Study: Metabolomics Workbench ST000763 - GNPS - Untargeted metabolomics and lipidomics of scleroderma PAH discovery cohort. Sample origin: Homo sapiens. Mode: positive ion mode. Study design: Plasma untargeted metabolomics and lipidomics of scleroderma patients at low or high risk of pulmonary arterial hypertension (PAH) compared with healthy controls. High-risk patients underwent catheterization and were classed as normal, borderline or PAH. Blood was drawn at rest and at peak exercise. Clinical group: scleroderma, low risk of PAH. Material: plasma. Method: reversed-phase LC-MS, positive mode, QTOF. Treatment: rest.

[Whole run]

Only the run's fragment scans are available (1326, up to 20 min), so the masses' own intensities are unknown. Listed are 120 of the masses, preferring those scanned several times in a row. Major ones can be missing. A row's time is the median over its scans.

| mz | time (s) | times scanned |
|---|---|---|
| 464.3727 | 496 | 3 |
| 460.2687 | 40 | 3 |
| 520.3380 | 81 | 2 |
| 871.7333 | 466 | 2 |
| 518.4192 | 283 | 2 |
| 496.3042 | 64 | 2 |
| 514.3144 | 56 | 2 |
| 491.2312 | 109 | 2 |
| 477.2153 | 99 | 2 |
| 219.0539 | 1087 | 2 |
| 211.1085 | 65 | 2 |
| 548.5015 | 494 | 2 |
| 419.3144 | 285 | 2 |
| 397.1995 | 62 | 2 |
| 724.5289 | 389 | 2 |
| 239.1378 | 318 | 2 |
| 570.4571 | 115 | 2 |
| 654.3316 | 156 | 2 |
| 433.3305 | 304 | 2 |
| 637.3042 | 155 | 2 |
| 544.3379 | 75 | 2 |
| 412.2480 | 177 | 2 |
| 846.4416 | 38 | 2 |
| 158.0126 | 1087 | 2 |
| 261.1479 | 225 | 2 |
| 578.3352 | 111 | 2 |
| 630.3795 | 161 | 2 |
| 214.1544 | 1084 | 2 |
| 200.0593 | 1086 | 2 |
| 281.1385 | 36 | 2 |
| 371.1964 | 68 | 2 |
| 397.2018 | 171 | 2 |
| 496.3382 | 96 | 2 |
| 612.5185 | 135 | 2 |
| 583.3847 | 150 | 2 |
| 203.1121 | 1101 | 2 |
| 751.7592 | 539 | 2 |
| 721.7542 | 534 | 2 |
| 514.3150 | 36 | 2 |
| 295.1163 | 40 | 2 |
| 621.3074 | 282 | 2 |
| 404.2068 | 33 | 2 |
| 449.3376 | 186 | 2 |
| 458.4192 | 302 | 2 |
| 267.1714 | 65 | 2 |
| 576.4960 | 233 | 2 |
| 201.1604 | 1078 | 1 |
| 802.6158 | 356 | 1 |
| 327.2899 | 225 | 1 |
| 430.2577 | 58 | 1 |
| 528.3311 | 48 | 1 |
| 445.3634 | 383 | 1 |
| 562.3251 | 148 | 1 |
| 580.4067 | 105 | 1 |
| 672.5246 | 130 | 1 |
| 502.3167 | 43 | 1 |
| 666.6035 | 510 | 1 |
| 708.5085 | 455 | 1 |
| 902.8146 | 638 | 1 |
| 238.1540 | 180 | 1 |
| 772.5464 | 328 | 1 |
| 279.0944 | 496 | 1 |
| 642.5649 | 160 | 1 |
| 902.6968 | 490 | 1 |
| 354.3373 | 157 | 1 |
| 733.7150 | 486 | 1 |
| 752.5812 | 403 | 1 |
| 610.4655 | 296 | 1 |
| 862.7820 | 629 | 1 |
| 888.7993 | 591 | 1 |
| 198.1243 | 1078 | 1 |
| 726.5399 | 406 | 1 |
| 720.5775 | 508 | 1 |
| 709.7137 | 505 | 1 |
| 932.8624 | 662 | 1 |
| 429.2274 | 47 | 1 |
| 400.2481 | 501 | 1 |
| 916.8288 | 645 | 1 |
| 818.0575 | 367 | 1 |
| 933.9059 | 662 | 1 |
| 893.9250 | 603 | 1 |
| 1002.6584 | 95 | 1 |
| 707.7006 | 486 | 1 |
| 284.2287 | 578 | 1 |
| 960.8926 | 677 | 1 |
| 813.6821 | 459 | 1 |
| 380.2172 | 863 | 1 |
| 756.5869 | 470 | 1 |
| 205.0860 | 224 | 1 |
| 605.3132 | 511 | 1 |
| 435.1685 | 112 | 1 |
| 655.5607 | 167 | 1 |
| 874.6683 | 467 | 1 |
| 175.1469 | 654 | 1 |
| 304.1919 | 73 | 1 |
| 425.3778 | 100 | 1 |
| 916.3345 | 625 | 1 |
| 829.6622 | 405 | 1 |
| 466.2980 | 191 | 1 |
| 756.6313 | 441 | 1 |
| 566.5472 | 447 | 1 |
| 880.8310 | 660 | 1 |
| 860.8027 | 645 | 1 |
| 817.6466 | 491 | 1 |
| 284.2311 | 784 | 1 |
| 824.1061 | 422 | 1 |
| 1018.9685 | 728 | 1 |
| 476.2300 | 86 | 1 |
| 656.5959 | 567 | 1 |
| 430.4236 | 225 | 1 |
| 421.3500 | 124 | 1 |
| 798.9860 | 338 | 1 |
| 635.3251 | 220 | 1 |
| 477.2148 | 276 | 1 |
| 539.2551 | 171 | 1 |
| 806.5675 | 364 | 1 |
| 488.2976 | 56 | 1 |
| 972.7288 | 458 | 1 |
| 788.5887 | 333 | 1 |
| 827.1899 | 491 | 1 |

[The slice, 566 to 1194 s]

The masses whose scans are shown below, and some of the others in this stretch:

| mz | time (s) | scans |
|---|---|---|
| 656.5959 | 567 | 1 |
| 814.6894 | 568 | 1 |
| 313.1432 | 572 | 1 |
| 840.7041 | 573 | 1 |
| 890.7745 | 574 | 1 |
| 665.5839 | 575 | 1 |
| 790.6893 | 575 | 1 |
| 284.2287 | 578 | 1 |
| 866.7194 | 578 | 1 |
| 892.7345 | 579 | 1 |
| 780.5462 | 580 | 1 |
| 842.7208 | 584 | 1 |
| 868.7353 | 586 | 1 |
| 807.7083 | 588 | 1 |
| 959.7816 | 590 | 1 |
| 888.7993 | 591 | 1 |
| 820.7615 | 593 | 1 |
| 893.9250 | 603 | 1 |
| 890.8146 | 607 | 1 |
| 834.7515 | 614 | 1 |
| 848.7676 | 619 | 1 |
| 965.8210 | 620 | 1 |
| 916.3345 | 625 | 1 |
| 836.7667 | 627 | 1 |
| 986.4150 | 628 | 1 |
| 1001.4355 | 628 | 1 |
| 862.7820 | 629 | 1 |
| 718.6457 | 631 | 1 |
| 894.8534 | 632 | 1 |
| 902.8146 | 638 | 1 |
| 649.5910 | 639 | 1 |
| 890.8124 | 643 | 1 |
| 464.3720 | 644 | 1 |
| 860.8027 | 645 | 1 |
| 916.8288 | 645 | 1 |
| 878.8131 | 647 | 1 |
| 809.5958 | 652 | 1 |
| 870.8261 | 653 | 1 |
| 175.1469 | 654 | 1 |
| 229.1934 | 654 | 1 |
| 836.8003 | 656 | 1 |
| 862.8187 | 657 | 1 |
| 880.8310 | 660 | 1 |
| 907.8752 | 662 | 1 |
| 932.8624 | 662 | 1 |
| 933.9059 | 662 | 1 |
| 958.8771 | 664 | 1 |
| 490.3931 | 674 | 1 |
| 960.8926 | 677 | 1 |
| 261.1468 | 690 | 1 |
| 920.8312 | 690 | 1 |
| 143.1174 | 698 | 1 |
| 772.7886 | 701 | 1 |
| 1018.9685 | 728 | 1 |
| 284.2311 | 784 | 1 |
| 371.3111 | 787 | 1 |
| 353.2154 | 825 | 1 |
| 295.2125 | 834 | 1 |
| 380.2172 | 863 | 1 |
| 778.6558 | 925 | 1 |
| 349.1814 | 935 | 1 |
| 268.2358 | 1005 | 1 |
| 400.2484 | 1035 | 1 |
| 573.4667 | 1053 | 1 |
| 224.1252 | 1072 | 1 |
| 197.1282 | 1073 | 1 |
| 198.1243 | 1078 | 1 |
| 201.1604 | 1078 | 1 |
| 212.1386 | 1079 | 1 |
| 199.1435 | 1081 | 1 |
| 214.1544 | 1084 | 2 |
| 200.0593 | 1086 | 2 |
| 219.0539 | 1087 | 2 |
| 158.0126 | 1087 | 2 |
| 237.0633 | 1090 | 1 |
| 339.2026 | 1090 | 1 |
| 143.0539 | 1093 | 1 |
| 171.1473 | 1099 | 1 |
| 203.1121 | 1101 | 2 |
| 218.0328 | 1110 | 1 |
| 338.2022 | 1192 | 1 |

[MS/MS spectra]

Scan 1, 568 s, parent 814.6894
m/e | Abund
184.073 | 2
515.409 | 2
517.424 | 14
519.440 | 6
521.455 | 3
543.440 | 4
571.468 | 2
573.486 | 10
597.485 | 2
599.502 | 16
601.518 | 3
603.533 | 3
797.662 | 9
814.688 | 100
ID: triacylglycerol; TG 48:5; C51H88O6; [M+NH4]+.
Peak formulas, by exact mass:
  m/z 814.688 C51H92NO6+ precursor
  m/z 797.662 C51H89O6+ loss of NH3
  m/z 603.533 C39H71O4+
  m/z 601.518 C39H69O4+
  m/z 599.502 C39H67O4+
  m/z 597.485 C39H65O4+
  m/z 573.486 C37H65O4+
  m/z 543.440 C35H59O4+
  m/z 521.455 C33H61O4+
  m/z 519.440 C33H59O4+
  m/z 517.424 C33H57O4+
  m/z 515.409 C33H55O4+

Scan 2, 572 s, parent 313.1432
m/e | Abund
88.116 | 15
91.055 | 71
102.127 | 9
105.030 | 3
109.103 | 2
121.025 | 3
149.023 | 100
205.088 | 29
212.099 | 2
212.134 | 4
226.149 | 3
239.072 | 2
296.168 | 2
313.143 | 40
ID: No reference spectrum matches. No formula scored well. Fragments with one fitting formula: 102.127 C6H16N+, 91.055 C7H7+. Possible markers: 91.055 (benzyl or tropylium).

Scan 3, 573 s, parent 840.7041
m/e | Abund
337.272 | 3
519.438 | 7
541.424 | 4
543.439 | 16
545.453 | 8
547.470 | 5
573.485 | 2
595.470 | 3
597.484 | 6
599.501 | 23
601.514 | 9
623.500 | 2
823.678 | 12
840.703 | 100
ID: Level 3: TG 50:6 | C53H90O6 | [M+NH4]+.
Peak formulas, by exact mass:
  m/z 840.703 C53H94NO6+ precursor
  m/z 823.678 C53H91O6+ loss of NH3
  m/z 599.501 C39H67O4+
  m/z 595.470 C39H63O4+
  m/z 573.485 C37H65O4+
  m/z 547.470 C35H63O4+
  m/z 543.439 C35H59O4+
  m/z 541.424 C35H57O4+
  m/z 337.272 C21H37O3+

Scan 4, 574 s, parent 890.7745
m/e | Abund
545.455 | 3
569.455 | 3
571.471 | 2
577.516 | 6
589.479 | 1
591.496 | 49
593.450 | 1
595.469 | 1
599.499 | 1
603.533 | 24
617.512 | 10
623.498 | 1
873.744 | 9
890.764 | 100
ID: Ion C55H104NO7+, likely [M+NH4]+ of C55H100O7; structure open. (p = 0.99). Likely class: Glycerolipids.
Peak formulas, by exact mass:
  m/z 617.512 C39H69O5+
  m/z 603.533 C39H71O4+
  m/z 591.496 C37H67O5+
  m/z 577.516 C37H69O4+
  m/z 545.455 C35H61O4+

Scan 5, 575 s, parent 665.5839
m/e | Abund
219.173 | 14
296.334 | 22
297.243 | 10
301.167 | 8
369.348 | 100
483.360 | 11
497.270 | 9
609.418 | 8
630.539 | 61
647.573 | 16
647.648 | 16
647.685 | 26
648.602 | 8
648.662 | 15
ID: Ion formula probably C45H77O3+.

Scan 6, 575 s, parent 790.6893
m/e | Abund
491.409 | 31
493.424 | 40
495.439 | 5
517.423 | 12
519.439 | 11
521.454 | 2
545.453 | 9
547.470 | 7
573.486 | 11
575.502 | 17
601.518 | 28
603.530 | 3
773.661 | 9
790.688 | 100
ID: Lipid: TG 46:3 (C49H88O6, [M+NH4]+).
Peak formulas, by exact mass:
  m/z 790.688 C49H92NO6+ precursor
  m/z 601.518 C39H69O4+
  m/z 575.502 C37H67O4+
  m/z 573.486 C37H65O4+
  m/z 547.470 C35H63O4+
  m/z 521.454 C33H61O4+
  m/z 519.439 C33H59O4+
  m/z 517.423 C33H57O4+
  m/z 495.439 C31H59O4+
  m/z 493.424 C31H57O4+
  m/z 491.409 C31H55O4+

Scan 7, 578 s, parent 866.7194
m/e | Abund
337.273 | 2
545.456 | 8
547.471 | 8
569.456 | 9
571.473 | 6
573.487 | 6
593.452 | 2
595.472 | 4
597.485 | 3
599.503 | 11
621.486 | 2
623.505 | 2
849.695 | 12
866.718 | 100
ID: [M+NH4]+ of TG 52:7, C55H92O6 (rule-based lipid annotation).
Peak formulas, by exact mass:
  m/z 866.718 C55H96NO6+ precursor
  m/z 849.695 C55H93O6+ loss of NH3
  m/z 623.505 C41H67O4+
  m/z 621.486 C41H65O4+
  m/z 599.503 C39H67O4+
  m/z 597.485 C39H65O4+
  m/z 595.472 C39H63O4+
  m/z 573.487 C37H65O4+
  m/z 571.473 C37H63O4+
  m/z 569.456 C37H61O4+
  m/z 547.471 C35H63O4+
  m/z 545.456 C35H61O4+
  m/z 337.273 C21H37O3+

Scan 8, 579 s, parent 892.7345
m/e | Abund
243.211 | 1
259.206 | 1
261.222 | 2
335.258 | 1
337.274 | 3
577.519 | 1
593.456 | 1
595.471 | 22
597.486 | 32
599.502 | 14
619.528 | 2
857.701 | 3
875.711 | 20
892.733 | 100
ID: [M+NH4]+ of TG 54:8, C57H94O6 (rule-based lipid annotation). Only the total of carbons and double bonds is known.
Peak formulas, by exact mass:
  m/z 892.733 C57H98NO6+ precursor
  m/z 875.711 C57H95O6+ loss of NH3
  m/z 857.701 C57H93O5+ loss of H2O + NH3
  m/z 619.528 C39H71O5+
  m/z 599.502 C39H67O4+
  m/z 597.486 C39H65O4+
  m/z 595.471 C39H63O4+
  m/z 337.274 C21H37O3+
  m/z 261.222 C18H29O+

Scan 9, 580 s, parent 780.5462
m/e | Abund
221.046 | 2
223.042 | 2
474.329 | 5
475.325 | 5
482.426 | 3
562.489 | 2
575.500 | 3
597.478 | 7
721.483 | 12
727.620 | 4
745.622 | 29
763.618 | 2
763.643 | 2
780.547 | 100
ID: Ion formula probably C42H80NNaO8P+.

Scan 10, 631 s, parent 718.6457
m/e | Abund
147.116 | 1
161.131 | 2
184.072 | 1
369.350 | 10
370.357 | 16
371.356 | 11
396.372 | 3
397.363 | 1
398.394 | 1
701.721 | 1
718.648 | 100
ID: Ion formula C49H84NO2+; adduct and structure open. (p = 0.97). Likely class: Steroids and steroid derivatives.
Peak formulas, by exact mass:
  m/z 718.648 C49H84NO2+ precursor
  m/z 371.356 C26H45N+•
  m/z 369.350 C27H45+

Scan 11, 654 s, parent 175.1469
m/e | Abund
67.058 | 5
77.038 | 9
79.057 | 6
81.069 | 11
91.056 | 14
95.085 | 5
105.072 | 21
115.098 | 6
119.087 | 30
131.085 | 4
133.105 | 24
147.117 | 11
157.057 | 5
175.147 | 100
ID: Ion formula probably C13H19+. Possibly formed in the source.

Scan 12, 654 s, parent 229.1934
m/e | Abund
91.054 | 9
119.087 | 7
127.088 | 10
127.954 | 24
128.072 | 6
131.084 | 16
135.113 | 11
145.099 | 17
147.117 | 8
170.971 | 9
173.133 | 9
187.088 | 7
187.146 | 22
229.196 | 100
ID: Ion formula probably C17H25+. The call may need more than this one scan.

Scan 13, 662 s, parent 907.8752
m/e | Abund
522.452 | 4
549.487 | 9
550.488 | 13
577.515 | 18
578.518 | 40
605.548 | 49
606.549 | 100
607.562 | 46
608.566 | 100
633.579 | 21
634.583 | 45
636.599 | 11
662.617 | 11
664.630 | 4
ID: Ion formula probably C57H115N2O5+. This ion alone may not settle the call.

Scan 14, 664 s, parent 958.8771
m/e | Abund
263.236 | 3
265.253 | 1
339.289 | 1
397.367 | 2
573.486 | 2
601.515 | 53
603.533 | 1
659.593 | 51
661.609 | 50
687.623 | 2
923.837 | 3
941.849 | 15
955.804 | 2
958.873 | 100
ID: triacylglycerol; TG 58:3; C61H112O6; [M+NH4]+.
Peak formulas, by exact mass:
  m/z 958.873 C61H116NO6+ precursor
  m/z 941.849 C61H113O6+ loss of NH3
  m/z 263.236 C18H31O+

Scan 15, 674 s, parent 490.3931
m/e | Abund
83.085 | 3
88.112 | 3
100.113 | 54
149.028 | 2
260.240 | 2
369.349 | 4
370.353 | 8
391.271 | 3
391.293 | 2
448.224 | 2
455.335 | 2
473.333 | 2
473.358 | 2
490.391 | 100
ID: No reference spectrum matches. No formula scored well. Fragments with one fitting formula: 88.112 C5H14N+, 83.085 C6H11+.

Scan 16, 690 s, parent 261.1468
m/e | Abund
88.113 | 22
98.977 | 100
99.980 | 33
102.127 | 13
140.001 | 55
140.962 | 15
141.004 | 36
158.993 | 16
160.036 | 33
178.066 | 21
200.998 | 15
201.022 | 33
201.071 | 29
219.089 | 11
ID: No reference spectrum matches. No formula scored well. Fragments with one fitting formula: 102.127 C6H16N+, 88.113 C5H14N+.

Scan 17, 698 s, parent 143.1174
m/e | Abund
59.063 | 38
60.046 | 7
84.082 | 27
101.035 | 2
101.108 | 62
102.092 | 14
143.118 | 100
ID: Ion C7H15N2O+, likely [M+H]+ of C7H14N2O; structure open. (p = 0.83).
Peak formulas, by exact mass:
  m/z 143.118 C7H15N2O+ precursor
  m/z 102.092 C5H12NO+ loss of C2H3N
  m/z 101.108 C5H13N2+ loss of C2H2O

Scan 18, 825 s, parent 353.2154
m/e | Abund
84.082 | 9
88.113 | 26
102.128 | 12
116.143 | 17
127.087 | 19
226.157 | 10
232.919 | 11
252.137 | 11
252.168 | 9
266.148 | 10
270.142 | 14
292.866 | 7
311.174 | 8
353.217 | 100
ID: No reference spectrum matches. No formula scored well. Fragments with one fitting formula: 116.143 C7H18N+, 102.128 C6H16N+, 88.113 C5H14N+.

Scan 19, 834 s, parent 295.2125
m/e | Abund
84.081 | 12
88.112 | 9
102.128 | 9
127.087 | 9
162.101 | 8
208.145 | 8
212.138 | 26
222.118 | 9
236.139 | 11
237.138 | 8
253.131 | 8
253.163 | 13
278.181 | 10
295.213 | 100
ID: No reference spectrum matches. No formula scored well. Neutral losses: C3H9N to 236.139. Fragments with one fitting formula: 127.087 C6H11N2O+, 102.128 C6H16N+, 88.112 C5H14N+, 84.081 C5H10N+. Possible markers: 84.081 (lysine or pipecolate immonium).

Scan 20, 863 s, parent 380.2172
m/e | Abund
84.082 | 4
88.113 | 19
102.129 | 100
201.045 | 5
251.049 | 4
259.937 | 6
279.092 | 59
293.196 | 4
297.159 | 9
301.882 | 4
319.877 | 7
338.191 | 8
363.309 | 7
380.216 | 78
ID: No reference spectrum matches. No formula scored well. Fragments with one fitting formula: 102.129 C6H16N+, 88.113 C5H14N+.

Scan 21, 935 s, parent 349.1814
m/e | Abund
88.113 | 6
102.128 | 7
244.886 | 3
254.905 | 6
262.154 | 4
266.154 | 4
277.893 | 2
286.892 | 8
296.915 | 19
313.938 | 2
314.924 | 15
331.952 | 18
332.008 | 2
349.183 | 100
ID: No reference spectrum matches. No formula scored well. Fragments with one fitting formula: 102.128 C6H16N+, 88.113 C5H14N+.

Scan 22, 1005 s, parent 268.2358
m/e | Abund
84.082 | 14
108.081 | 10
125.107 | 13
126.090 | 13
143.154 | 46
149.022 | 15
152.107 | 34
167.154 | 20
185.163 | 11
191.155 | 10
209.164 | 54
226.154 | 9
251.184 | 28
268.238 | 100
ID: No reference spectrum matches. No formula scored well. Neutral losses: C3H9N to 209.164. Fragments with one fitting formula: 143.154 C8H19N2+.

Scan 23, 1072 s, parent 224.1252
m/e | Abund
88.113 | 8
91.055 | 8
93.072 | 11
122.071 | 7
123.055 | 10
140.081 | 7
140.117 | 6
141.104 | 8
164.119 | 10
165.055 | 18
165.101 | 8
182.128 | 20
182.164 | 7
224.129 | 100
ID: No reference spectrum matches. No formula scored well.

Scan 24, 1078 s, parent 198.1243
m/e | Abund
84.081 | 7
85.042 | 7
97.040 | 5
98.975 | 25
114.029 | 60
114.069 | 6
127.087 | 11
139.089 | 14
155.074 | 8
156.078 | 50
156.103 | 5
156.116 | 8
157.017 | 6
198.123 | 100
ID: Ion formula probably C9H16N3O2+. A better scan would help confirm this.

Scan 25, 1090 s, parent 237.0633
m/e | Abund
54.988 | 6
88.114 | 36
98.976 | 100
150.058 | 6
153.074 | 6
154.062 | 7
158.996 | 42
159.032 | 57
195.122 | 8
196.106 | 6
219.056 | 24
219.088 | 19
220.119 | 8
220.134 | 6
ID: Reads as metal adduct ion. (p = 0.56)

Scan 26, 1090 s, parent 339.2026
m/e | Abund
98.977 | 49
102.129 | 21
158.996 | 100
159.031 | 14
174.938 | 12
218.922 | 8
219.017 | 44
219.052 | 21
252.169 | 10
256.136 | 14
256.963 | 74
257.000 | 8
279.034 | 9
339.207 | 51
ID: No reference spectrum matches. No formula scored well. Fragments with one fitting formula: 102.129 C6H16N+.

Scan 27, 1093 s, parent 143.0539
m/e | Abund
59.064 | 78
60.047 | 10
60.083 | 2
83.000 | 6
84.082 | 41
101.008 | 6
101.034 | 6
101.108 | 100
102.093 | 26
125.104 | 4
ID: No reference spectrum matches. No formula scored well. Fragments with one fitting formula: 101.034 C3H5N2O2+.

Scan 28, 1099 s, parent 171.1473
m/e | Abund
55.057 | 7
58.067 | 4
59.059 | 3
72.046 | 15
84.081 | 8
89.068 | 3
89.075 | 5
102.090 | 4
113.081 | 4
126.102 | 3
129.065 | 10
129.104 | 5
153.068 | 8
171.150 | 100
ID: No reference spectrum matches. No formula scored well. Fragments with one fitting formula: 126.102 C6H12N3+, 113.081 C4H9N4+, 84.081 C5H10N+. Possible markers: 84.081 (lysine or pipecolate immonium).

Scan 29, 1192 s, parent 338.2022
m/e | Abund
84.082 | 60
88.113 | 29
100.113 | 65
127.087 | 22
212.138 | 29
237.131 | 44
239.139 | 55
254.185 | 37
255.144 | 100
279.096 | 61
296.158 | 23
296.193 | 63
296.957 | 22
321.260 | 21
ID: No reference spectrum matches. No formula scored well. Neutral losses: C2H2O to 296.193, C3H6 to 296.158. Fragments with one fitting formula: 127.087 C6H11N2O+, 100.113 C6H14N+.

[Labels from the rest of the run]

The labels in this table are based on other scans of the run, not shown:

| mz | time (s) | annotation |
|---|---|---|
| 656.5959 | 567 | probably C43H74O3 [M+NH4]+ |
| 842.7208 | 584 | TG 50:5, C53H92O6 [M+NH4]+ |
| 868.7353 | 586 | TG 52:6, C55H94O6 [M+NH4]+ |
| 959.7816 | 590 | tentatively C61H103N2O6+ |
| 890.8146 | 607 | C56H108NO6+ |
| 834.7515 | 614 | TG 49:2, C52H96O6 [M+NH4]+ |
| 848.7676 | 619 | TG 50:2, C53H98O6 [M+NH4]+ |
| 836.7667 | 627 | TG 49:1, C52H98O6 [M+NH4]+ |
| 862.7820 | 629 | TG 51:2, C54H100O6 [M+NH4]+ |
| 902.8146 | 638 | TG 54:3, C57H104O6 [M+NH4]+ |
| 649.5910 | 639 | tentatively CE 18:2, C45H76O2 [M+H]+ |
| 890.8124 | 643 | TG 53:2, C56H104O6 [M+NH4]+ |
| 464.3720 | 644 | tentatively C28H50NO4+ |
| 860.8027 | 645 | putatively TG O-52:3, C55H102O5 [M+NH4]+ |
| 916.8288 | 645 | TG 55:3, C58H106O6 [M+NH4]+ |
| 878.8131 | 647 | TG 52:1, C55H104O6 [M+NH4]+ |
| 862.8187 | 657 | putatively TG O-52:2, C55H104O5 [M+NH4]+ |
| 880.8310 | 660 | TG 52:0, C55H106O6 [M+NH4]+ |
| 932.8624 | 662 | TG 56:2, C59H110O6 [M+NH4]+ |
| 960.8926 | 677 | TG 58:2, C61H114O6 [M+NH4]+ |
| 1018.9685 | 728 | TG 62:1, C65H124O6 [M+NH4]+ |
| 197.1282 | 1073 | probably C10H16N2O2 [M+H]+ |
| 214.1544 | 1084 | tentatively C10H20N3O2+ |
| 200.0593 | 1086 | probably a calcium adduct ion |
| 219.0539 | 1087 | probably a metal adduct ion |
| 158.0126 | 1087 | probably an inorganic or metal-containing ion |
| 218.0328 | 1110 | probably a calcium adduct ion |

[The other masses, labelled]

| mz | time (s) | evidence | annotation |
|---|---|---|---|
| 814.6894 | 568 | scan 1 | TG 48:5, C51H88O6 [M+NH4]+ |
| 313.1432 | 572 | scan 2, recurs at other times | unknown (perhaps background, or a peak's tail) |
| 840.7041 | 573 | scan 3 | TG 50:6, C53H90O6 [M+NH4]+ |
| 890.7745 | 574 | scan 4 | probably C55H100O7 [M+NH4]+ |
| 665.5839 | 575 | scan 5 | tentatively C45H77O3+ |
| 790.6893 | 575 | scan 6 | TG 46:3, C49H88O6 [M+NH4]+ |
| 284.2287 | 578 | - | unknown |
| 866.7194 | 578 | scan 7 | TG 52:7, C55H92O6 [M+NH4]+ |
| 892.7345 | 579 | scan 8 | TG 54:8, C57H94O6 [M+NH4]+ |
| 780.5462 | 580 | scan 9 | tentatively C42H80NNaO8P+ |
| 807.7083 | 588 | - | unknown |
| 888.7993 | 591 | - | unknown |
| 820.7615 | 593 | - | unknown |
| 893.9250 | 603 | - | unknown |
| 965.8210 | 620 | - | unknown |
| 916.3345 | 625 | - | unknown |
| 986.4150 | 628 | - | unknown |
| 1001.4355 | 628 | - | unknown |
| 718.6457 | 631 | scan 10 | C49H84NO2+ |
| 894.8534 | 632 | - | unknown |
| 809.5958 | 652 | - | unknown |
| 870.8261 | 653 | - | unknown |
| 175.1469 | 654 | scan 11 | tentatively C13H19+ |
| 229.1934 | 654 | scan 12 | tentatively C17H25+ |
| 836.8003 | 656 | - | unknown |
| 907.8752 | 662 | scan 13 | tentatively C57H115N2O5+ |
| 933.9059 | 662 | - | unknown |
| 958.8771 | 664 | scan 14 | TG 58:3, C61H112O6 [M+NH4]+ |
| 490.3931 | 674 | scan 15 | unknown |
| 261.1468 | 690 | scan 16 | unknown |
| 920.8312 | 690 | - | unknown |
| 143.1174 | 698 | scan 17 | probably C7H14N2O [M+H]+ |
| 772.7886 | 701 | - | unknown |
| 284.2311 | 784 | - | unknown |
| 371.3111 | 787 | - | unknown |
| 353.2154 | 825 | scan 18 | unknown |
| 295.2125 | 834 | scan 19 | unknown |
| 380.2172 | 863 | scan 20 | unknown |
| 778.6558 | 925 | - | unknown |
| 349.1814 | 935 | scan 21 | unknown |
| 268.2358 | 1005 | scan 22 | unknown |
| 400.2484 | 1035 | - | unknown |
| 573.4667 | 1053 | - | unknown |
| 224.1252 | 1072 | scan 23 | unknown |
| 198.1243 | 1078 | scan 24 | tentatively C9H16N3O2+ |
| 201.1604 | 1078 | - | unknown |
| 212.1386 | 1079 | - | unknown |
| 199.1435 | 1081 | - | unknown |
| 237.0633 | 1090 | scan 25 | probably a metal adduct ion |
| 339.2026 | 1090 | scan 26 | unknown |
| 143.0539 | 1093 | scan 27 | unknown |
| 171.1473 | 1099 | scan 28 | unknown |
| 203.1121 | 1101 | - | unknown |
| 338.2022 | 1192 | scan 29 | unknown |